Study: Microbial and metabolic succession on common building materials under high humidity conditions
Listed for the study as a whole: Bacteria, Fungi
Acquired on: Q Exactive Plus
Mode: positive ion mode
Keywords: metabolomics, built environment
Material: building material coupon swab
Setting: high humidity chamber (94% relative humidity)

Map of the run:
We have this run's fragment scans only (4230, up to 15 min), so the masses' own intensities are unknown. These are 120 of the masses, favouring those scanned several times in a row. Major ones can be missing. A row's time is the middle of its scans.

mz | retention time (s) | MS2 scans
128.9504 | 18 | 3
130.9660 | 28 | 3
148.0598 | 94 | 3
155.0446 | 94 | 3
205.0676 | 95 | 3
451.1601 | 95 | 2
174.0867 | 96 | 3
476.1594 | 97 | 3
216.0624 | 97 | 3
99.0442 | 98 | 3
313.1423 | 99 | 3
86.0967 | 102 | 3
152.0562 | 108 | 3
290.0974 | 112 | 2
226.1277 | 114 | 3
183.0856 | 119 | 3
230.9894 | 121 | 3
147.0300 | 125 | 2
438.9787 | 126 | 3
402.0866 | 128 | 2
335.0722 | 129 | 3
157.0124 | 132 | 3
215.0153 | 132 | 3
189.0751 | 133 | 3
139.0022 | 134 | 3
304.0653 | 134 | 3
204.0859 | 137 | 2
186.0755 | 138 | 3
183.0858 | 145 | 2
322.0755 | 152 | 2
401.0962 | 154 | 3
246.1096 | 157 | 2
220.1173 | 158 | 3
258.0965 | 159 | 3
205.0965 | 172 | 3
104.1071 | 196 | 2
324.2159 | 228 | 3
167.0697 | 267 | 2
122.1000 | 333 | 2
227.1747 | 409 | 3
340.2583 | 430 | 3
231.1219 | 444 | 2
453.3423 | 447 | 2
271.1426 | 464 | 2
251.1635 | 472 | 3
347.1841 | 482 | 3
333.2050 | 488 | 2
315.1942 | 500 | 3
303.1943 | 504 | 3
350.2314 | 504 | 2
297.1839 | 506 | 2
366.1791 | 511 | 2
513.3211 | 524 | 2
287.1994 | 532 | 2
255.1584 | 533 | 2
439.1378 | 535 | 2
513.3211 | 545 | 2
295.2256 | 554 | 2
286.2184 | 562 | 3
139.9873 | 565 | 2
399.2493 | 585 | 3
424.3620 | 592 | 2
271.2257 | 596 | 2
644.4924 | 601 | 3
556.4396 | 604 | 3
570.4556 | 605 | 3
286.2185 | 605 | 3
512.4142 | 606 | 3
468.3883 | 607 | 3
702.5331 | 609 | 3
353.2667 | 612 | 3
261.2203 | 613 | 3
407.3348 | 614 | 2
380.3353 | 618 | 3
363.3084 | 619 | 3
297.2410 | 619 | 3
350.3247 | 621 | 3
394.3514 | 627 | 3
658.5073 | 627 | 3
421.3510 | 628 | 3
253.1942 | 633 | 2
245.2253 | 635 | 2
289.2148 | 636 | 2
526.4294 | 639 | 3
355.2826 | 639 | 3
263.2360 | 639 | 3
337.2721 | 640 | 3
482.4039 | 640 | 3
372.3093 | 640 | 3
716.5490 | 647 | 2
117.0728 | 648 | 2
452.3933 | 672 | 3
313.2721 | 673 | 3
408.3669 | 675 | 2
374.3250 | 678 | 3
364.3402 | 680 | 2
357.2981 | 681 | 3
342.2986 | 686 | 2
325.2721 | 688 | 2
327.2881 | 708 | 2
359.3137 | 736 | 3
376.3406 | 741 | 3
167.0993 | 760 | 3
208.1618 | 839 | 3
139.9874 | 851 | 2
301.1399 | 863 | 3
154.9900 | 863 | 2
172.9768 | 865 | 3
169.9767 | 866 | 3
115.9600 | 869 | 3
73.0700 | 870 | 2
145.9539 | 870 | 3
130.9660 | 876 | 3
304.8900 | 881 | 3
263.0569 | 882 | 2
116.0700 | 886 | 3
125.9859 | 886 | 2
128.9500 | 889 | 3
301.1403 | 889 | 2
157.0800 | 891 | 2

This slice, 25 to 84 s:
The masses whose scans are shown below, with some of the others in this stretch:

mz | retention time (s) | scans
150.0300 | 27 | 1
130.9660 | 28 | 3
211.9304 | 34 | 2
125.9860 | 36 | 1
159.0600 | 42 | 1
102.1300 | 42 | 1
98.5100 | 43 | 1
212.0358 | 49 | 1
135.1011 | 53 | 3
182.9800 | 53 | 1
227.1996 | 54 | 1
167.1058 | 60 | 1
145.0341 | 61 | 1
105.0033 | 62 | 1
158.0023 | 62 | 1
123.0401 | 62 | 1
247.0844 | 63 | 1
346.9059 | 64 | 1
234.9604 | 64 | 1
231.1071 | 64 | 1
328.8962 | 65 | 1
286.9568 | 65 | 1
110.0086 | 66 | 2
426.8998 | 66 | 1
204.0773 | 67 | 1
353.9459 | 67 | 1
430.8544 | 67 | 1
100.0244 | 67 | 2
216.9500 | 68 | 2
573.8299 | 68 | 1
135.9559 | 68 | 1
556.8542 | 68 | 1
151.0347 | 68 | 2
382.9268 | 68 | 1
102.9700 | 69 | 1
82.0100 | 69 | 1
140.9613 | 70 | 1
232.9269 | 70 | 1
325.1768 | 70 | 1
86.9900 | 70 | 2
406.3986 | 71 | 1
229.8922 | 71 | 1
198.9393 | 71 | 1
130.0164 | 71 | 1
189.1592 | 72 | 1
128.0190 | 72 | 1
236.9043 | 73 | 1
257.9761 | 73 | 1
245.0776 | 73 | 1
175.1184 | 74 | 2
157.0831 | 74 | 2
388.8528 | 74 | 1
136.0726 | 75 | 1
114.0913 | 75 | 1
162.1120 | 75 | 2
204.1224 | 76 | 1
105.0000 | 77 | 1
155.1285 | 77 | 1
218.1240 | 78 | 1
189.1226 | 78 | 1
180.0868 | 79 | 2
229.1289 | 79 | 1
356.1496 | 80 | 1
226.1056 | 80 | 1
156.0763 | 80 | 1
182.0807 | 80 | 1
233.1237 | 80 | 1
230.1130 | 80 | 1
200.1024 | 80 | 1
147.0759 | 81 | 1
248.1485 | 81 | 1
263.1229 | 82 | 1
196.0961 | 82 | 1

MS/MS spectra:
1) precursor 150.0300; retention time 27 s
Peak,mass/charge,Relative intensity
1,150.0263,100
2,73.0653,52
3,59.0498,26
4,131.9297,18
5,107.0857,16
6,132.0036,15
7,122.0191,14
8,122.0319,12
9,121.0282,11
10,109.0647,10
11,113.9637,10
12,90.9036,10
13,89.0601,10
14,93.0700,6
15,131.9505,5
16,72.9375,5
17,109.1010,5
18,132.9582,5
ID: No annotation.

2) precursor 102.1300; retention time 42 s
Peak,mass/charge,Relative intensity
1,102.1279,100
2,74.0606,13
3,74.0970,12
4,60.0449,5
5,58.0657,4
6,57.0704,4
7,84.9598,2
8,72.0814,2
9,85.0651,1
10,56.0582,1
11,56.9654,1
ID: Ion C6H16N+, likely [M+H]+ of C6H15N; structure open. Likely class: Organonitrogen compounds.
Chance of each structure for C6H15N [M+H]+: 0.14 Triethylamine, CCN(CC)CC | 0.09 hexylamine, CCCCCCN | 0.06 methanidyl(pentan-2-yl)azanium, [CH2-][NH2+]C(C)CCC | 0.71 not listed
Peaks: m/z 102.1279 precursor | m/z 74.0970 C4H12N+ | m/z 72.0814 C4H10N+ | m/z 58.0657 C3H8N+ | m/z 57.0704 C4H9+

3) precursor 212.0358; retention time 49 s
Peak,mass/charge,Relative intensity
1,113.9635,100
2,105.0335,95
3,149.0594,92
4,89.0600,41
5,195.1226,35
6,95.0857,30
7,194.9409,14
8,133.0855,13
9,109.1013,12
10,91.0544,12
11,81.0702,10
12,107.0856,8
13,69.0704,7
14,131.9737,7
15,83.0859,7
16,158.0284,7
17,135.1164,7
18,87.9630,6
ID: Low-mass fragments fit 91.0544 C7H7+.

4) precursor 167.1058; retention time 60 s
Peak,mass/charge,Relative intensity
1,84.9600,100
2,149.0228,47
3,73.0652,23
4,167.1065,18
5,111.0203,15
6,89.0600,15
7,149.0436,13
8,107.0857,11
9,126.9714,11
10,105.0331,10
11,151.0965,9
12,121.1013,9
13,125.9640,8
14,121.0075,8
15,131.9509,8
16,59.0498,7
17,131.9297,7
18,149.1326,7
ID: Ion C10H15O2+, likely [M+H]+ of C10H14O2; structure open. Much of the strong signal is not assigned to this ion.

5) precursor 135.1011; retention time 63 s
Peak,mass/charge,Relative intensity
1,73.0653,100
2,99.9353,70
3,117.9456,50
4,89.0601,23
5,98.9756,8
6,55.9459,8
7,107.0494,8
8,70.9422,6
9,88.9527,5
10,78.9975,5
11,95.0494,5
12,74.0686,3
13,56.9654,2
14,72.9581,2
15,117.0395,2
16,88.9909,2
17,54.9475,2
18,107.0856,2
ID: [M+H]+ of C6H14O3, probably 2-(2-Ethoxyethoxy)ethanol, CCOCCOCCO. Likely class: Organooxygen compounds.
Chance of each structure for C6H14O3 [M+H]+: 0.78 2-(2-Ethoxyethoxy)ethanol, CCOCCOCCO | 0.22 not listed
Peaks: m/z 89.0601 C4H9O2+ | m/z 73.0653 C4H9O+

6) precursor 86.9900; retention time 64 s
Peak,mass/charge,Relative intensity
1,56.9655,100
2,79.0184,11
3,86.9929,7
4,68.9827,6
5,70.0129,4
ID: Likely inorganic or metal-containing ion.

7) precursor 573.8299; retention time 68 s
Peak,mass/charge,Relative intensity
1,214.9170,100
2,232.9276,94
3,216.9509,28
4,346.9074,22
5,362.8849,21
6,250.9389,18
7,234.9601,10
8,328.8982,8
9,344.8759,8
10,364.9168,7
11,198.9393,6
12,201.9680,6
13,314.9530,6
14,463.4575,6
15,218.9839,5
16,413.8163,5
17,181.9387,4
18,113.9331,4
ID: Likely inorganic or metal-containing ion.

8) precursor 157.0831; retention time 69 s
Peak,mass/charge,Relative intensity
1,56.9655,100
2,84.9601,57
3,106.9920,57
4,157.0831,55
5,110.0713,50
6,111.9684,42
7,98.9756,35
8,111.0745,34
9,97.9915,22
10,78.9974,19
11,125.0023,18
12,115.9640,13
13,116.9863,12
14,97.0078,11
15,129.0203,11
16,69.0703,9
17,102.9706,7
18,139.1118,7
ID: Best ion formula, uncertain: C6H14NaO3+. A better scan would help confirm this. Much of the strong signal is not assigned to this ion.

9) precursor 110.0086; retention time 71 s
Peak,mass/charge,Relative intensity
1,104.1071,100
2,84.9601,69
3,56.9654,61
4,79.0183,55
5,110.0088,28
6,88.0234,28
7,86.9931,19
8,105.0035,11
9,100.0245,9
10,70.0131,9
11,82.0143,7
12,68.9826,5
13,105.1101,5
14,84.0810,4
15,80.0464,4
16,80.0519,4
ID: No confident match or formula.

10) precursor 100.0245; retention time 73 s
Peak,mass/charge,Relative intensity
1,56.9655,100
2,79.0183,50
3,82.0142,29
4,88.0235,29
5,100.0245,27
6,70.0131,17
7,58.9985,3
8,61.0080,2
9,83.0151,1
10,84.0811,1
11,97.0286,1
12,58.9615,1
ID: Neutral losses: H2O to 82.0142, CH2O to 70.0131.

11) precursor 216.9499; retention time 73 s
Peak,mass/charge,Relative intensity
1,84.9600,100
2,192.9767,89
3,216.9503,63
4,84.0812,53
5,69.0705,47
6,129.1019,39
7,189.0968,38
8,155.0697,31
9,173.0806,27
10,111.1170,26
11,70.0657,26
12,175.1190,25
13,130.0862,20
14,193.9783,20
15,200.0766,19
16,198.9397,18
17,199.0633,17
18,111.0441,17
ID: Likely inorganic or metal-containing ion. A better scan would help confirm this.

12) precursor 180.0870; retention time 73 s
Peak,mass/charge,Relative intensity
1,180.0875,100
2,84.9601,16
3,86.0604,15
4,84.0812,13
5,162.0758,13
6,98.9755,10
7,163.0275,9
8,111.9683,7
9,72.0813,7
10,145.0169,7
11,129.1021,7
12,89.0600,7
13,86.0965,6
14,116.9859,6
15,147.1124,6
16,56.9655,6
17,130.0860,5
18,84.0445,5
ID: Neutral losses: H2O to 162.0758. Low-mass fragments fit 130.0860 C6H12NO2+, 129.1021 C6H13N2O+, 89.0600 C4H9O2+, 86.0604 C4H8NO+, 72.0813 C4H10N+.

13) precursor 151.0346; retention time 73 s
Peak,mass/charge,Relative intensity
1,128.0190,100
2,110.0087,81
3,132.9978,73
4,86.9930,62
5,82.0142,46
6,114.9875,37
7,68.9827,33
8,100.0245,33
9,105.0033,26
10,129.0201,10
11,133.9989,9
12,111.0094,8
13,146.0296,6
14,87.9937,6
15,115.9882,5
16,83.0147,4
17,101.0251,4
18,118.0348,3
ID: Reads as magnesium adduct ion (MgC5H7N2O2+).

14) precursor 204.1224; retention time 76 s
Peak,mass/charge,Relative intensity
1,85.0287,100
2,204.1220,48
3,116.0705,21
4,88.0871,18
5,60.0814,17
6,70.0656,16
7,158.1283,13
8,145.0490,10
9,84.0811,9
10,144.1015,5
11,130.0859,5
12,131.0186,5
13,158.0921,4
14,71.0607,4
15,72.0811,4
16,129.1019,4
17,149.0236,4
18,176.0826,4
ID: Ion formula C9H18NO4+; adduct and structure open.
Peaks: m/z 204.1220 precursor | m/z 145.0490 C6H9O4+ | m/z 144.1015 C7H14NO2+ | m/z 130.0859 C6H12NO2+ | m/z 116.0705 C5H10NO2+ | m/z 85.0287 C4H5O2+ | m/z 84.0811 C5H10N+ | m/z 72.0811 C4H10N+ | m/z 70.0656 C4H8N+ | m/z 60.0814 C3H10N+

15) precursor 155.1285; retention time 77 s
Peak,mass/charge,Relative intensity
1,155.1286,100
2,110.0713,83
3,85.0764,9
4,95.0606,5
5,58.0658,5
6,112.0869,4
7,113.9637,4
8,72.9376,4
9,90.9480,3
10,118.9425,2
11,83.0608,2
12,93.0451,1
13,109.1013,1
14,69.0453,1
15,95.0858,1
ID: Ion C7H15N4+, likely [M+H]+ of C7H14N4; structure open.
Chance of each structure for C7H15N4 [M]+: 0.10 1-methyl-3,5,7-triaza-1-azoniatricyclo[3.3.1.13,7]decane, C[N+]12CN3CN(CN(C3)C1)C2 | 0.90 not listed
Peaks: m/z 155.1286 precursor | m/z 112.0869 C5H10N3+ | m/z 110.0713 C5H8N3+ | m/z 95.0606 C5H7N2+ | m/z 85.0764 C4H9N2+ | m/z 58.0658 C3H8N+

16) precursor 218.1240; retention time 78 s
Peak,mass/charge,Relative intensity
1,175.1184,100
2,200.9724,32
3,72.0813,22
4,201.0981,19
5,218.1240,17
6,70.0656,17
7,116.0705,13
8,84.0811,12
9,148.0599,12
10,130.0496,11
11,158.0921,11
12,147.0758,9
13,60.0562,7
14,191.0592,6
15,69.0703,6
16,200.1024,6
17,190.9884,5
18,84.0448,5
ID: Ion C7H16N5O3+, likely [M+H]+ of C7H15N5O3; structure open. Likely class: Carboxylic acids and derivatives.
Peaks: m/z 218.1240 precursor | m/z 201.0981 C7H13N4O3+ | m/z 175.1184 C6H15N4O2+ | m/z 158.0921 C6H12N3O2+ | m/z 147.0758 C5H11N2O3+ | m/z 130.0496 C5H8NO3+ | m/z 116.0705 C5H10NO2+ | m/z 84.0811 C5H10N+ | m/z 84.0448 C4H6NO+ | m/z 72.0813 C4H10N+ | m/z 70.0656 C4H8N+

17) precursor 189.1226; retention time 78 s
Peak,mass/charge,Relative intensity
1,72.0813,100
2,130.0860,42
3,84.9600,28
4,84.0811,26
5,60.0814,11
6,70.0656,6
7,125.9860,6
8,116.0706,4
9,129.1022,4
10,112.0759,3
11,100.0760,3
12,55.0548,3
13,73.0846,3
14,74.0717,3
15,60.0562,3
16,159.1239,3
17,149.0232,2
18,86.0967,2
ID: Ion C8H17N2O3+, likely [M+H]+ of C8H16N2O3; structure open.
Peaks: m/z 130.0860 C6H12NO2+ | m/z 84.0811 C5H10N+ | m/z 72.0813 C4H10N+ | m/z 70.0656 C4H8N+ | m/z 60.0814 C3H10N+

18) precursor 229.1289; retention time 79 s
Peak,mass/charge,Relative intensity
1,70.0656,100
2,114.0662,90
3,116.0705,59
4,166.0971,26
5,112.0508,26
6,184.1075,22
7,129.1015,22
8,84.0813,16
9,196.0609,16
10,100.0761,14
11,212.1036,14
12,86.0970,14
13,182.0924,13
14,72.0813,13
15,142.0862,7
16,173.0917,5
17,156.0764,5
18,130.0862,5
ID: Ion C9H17N4O3+, likely [M+H]+ of C9H16N4O3; structure open.
Chance of each structure for C9H16N4O3 [M+H]+: 0.35 CC1NC(=NCCCC(N)C(=O)O)N=C1O | 0.06 CC1C(=O)NC(=N)N1CCCC(N)C(=O)O | 0.59 not listed
Peaks: m/z 212.1036 C9H14N3O3+ | m/z 184.1075 C8H14N3O2+ | m/z 182.0924 C8H12N3O2+ | m/z 173.0917 C7H13N2O3+ | m/z 166.0971 C8H12N3O+ | m/z 156.0764 C6H10N3O2+ | m/z 142.0862 C7H12NO2+ | m/z 130.0862 C6H12NO2+ | m/z 129.1015 C6H13N2O+ | m/z 116.0705 C5H10NO2+ | m/z 114.0662 C4H8N3O+ | m/z 112.0508 C4H6N3O+ | m/z 100.0761 C5H10NO+ | m/z 86.0970 C5H12N+ | m/z 84.0813 C5H10N+ | m/z 72.0813 C4H10N+ | m/z 70.0656 C4H8N+

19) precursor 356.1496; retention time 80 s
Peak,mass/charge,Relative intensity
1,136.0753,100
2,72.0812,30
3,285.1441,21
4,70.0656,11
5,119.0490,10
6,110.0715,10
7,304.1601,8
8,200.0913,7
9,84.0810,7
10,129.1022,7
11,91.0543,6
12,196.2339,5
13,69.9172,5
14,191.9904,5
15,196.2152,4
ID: Low-mass fragments fit 129.1022 C6H13N2O+, 91.0543 C7H7+, 84.0810 C5H10N+, 72.0812 C4H10N+, 70.0656 C4H8N+.

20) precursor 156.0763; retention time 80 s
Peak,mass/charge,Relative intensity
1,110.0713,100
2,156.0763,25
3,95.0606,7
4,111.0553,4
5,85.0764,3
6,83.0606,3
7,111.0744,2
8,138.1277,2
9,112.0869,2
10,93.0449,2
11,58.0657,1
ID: histidine, NC(Cc1c[nH]cn1)C(=O)O; C6H9N3O2, [M+H]+. No standard was run.
Chance of each structure for C6H9N3O2 [M+H]+: 0.90 histidine, NC(Cc1c[nH]cn1)C(=O)O | 0.10 not listed
Peaks: m/z 156.0763 precursor | m/z 110.0713 C5H8N3+ histidine immonium | m/z 95.0606 C5H7N2+

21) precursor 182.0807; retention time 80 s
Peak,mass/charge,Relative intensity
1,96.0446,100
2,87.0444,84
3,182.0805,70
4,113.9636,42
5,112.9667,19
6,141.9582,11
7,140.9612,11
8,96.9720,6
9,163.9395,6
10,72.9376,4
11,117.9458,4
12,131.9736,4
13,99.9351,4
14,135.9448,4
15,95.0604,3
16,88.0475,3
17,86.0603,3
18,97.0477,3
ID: Ion formula C9H12NO3+; adduct and structure open.
Peaks: m/z 182.0805 precursor | m/z 96.0446 C5H6NO+ | m/z 87.0444 C4H7O2+

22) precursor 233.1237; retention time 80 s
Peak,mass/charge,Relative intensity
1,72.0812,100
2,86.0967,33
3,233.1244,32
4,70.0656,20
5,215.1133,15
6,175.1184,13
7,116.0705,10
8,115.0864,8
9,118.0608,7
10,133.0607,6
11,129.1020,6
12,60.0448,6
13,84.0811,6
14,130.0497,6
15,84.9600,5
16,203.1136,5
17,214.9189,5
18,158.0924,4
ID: Ion C8H17N4O4+, likely [M+H]+ of C8H16N4O4; structure open.
Peaks: m/z 233.1244 precursor | m/z 215.1133 C8H15N4O3+ | m/z 203.1136 C7H15N4O3+ | m/z 175.1184 C6H15N4O2+ | m/z 158.0924 C6H12N3O2+ | m/z 133.0607 C4H9N2O3+ | m/z 130.0497 C5H8NO3+ | m/z 129.1020 C6H13N2O+ | m/z 118.0608 C3H8N3O2+ | m/z 116.0705 C5H10NO2+ | m/z 115.0864 C5H11N2O+ | m/z 86.0967 C5H12N+ | m/z 84.0811 C5H10N+ | m/z 72.0812 C4H10N+ | m/z 70.0656 C4H8N+ | m/z 60.0448 C2H6NO+

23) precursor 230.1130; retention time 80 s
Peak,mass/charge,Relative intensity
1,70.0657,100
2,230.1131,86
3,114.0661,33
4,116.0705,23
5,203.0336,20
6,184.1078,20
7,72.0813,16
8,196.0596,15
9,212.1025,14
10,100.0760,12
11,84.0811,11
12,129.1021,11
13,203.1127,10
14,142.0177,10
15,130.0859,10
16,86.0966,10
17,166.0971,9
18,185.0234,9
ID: Ion C9H16N3O4+, likely [M+H]+ of C9H15N3O4; structure open.
Chance of each structure for C9H15N3O4 [M+H]+: 0.07 asparagylproline, NC(=O)CC(N)C(=O)N1CCCC1C(=O)O | 0.04 prolylasparagine, NC(=O)CC(NC(=O)C1CCCN1)C(=O)O | 0.89 not listed
Peaks: m/z 230.1131 precursor | m/z 212.1025 C9H14N3O3+ | m/z 184.1078 C8H14N3O2+ | m/z 166.0971 C8H12N3O+ | m/z 130.0859 C6H12NO2+ | m/z 129.1021 C6H13N2O+ | m/z 116.0705 C5H10NO2+ | m/z 114.0661 C4H8N3O+ | m/z 100.0760 C5H10NO+ | m/z 86.0966 C5H12N+ | m/z 84.0811 C5H10N+ | m/z 72.0813 C4H10N+ | m/z 70.0657 C4H8N+

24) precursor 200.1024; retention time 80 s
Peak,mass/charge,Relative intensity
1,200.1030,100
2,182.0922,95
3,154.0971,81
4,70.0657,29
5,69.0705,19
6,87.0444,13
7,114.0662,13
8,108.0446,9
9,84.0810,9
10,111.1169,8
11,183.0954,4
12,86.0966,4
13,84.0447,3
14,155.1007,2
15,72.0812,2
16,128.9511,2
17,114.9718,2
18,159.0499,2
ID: Ion C8H14N3O3+, likely [M+H]+ of C8H13N3O3; structure open. Likely class: Carboxylic acids and derivatives.
Chance of each structure for C8H13N3O3 [M+H]+: 0.19 4-(2-imino-3-methyl-5-oxoimidazolidin-1-yl)butanoic acid, CN1CC(=O)N(CCCC(=O)O)C1=N | 0.03 CN1CC(=O)NC1=NCCCC(=O)O (in silico) | 0.78 not listed
Peaks: m/z 200.1030 precursor | m/z 182.0922 C8H12N3O2+ | m/z 154.0971 C7H12N3O+ | m/z 114.0662 C4H8N3O+ | m/z 108.0446 C6H6NO+ | m/z 87.0444 C4H7O2+ | m/z 86.0966 C5H12N+ | m/z 84.0810 C5H10N+ | m/z 70.0657 C4H8N+ | m/z 69.0705 C5H9+

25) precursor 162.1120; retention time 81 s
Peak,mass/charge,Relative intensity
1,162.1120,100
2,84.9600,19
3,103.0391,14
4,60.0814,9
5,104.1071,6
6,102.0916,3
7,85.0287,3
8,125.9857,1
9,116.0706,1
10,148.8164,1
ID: Ion formula C7H16NO3+; adduct and structure open. Likely class: Organonitrogen compounds.
Peaks: m/z 162.1120 precursor | m/z 104.1071 C5H14NO+ | m/z 103.0391 C4H7O3+ | m/z 102.0916 C5H12NO+ | m/z 85.0287 C4H5O2+ | m/z 60.0814 C3H10N+

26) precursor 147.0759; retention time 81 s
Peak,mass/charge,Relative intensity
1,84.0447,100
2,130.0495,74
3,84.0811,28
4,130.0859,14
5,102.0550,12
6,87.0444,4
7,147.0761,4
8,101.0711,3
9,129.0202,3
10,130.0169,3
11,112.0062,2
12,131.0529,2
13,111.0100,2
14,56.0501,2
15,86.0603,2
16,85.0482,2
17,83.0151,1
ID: C5H10N2O3, seen as [M+H]+. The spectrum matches Glutamine, NC(=O)CCC(N)C(=O)O (MSI level 2).
Peaks: m/z 147.0761 precursor | m/z 130.0495 C5H8NO3+ | m/z 102.0550 C4H8NO2+ | m/z 101.0711 C4H9N2O+ | m/z 84.0447 C4H6NO+ | m/z 56.0501 C3H6N+

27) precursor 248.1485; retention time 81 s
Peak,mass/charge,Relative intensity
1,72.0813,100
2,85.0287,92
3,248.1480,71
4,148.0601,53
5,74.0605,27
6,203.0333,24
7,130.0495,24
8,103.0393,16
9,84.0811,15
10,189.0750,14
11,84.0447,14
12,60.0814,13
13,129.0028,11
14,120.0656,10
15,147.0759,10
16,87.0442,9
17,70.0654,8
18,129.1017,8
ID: CAR 4:0;O, C11H21NO5, [M+H]+; acylcarnitine by its class-specific fragments.
Peaks: m/z 248.1480 precursor | m/z 189.0750 C8H13O5+ | m/z 148.0601 C5H10NO4+ | m/z 130.0495 C5H8NO3+ | m/z 120.0656 C4H10NO3+ | m/z 103.0393 C4H7O3+ | m/z 87.0442 C4H7O2+ | m/z 85.0287 C4H5O2+ | m/z 84.0811 C5H10N+ | m/z 84.0447 C4H6NO+ | m/z 74.0605 C3H8NO+ | m/z 72.0813 C4H10N+ | m/z 70.0654 C4H8N+ | m/z 60.0814 C3H10N+

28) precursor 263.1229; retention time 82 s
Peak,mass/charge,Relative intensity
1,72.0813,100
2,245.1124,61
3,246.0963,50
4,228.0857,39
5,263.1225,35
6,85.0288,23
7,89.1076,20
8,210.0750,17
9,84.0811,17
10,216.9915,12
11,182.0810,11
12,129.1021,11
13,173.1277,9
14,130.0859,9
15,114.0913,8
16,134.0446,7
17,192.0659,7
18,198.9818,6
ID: Ion C10H19N2O6+, likely [M+H]+ of C10H18N2O6; structure open.
Chance of each structure for C10H18N2O6 [M+H]+: 0.49 NCCCCNC(=O)CC(O)(CC(=O)O)C(=O)O | 0.51 not listed
Peaks: m/z 263.1225 precursor | m/z 246.0963 C10H16NO6+ | m/z 245.1124 C10H17N2O5+ | m/z 228.0857 C10H14NO5+ | m/z 210.0750 C10H12NO4+ | m/z 192.0659 C10H10NO3+ | m/z 182.0810 C9H12NO3+ | m/z 173.1277 C8H17N2O2+ | m/z 134.0446 C4H8NO4+ | m/z 130.0859 C6H12NO2+ | m/z 129.1021 C6H13N2O+ | m/z 114.0913 C6H12NO+ | m/z 89.1076 C4H13N2+ | m/z 85.0288 C4H5O2+ | m/z 84.0811 C5H10N+ | m/z 72.0813 C4H10N+

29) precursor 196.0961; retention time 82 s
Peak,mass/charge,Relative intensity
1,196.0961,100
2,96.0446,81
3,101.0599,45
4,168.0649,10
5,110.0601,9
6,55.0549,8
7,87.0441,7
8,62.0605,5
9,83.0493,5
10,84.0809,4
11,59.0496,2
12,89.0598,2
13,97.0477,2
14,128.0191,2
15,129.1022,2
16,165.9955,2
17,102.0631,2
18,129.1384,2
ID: Ion formula C10H14NO3+; adduct and structure open.
Chance of each structure for C10H13NO3 [M+H]+: 0.14 5-(4-oxo-1-pyridinyl)pentanoic acid, O=C(O)CCCCn1ccc(=O)cc1 | 0.03 O=C([O-])CCCC[n+]1cccc(O)c1 (in silico) | 0.83 not listed
Peaks: m/z 196.0961 precursor | m/z 168.0649 C8H10NO3+ | m/z 110.0601 C6H8NO+ | m/z 101.0599 C5H9O2+ | m/z 96.0446 C5H6NO+ | m/z 87.0441 C4H7O2+ | m/z 84.0809 C5H10N+ | m/z 83.0493 C5H7O+ | m/z 62.0605 C2H8NO+ | m/z 55.0549 C4H7+

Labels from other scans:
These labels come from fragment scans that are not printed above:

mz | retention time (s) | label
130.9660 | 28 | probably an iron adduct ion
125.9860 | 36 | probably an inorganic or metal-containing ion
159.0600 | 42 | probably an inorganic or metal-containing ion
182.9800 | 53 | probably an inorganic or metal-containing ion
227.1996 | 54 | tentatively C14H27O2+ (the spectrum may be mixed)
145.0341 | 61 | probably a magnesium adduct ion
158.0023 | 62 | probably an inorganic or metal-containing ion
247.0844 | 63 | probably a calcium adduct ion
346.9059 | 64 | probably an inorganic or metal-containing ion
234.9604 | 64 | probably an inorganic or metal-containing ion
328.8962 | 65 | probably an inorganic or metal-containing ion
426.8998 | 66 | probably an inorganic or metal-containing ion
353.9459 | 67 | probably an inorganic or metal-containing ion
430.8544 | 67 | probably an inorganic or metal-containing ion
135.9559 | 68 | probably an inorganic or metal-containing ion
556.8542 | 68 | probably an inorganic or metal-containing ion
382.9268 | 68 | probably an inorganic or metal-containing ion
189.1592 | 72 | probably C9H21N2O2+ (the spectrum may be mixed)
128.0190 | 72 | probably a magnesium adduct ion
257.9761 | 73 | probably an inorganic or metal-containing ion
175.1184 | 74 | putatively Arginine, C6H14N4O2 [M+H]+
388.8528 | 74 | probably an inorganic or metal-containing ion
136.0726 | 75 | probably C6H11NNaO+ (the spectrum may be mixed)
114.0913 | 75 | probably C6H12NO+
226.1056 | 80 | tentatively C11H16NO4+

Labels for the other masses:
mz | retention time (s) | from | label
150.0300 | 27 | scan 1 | unassigned
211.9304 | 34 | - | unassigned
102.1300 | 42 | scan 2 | probably C6H15N [M+H]+
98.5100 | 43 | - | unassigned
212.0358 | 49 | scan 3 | unassigned
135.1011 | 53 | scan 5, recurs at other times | likely 2-(2-Ethoxyethoxy)ethanol, C6H14O3 [M+H]+, usually a lab contaminant (perhaps background, or a peak's tail)
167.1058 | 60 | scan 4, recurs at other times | probably C10H14O2 [M+H]+ (the spectrum may be mixed) (perhaps background, or a peak's tail)
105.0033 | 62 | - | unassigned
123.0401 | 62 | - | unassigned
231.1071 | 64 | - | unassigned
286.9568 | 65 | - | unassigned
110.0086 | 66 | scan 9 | unassigned
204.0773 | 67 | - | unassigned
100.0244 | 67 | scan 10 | unassigned
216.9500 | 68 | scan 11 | probably an inorganic or metal-containing ion
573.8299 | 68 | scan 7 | probably an inorganic or metal-containing ion
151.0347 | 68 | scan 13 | probably a magnesium adduct ion
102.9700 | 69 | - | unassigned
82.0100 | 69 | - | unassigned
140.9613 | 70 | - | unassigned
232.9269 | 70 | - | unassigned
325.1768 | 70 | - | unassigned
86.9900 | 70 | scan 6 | probably an inorganic or metal-containing ion
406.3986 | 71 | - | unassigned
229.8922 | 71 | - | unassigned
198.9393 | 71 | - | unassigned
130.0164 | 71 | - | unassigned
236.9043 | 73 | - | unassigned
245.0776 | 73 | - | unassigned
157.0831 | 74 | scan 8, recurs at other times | tentatively C6H14NaO3+ (the spectrum may be mixed) (perhaps background, or a peak's tail)
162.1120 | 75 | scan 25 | C7H16NO3+
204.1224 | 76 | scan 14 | C9H18NO4+
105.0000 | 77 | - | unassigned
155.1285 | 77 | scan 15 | probably C7H14N4 [M+H]+
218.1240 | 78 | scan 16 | probably C7H15N5O3 [M+H]+
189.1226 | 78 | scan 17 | probably C8H16N2O3 [M+H]+
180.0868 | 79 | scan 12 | unassigned
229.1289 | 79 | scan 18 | probably C9H16N4O3 [M+H]+
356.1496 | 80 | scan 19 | unassigned
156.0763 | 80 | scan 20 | histidine, C6H9N3O2 [M+H]+
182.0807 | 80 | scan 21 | C9H12NO3+
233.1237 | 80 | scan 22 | probably C8H16N4O4 [M+H]+
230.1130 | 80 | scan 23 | probably C9H15N3O4 [M+H]+
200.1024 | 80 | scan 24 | probably C8H13N3O3 [M+H]+
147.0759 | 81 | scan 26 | putatively Glutamine, C5H10N2O3 [M+H]+
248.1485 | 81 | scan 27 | CAR 4:0;O, C11H21NO5 [M+H]+
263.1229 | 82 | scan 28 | probably C10H18N2O6 [M+H]+
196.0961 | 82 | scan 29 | C10H14NO3+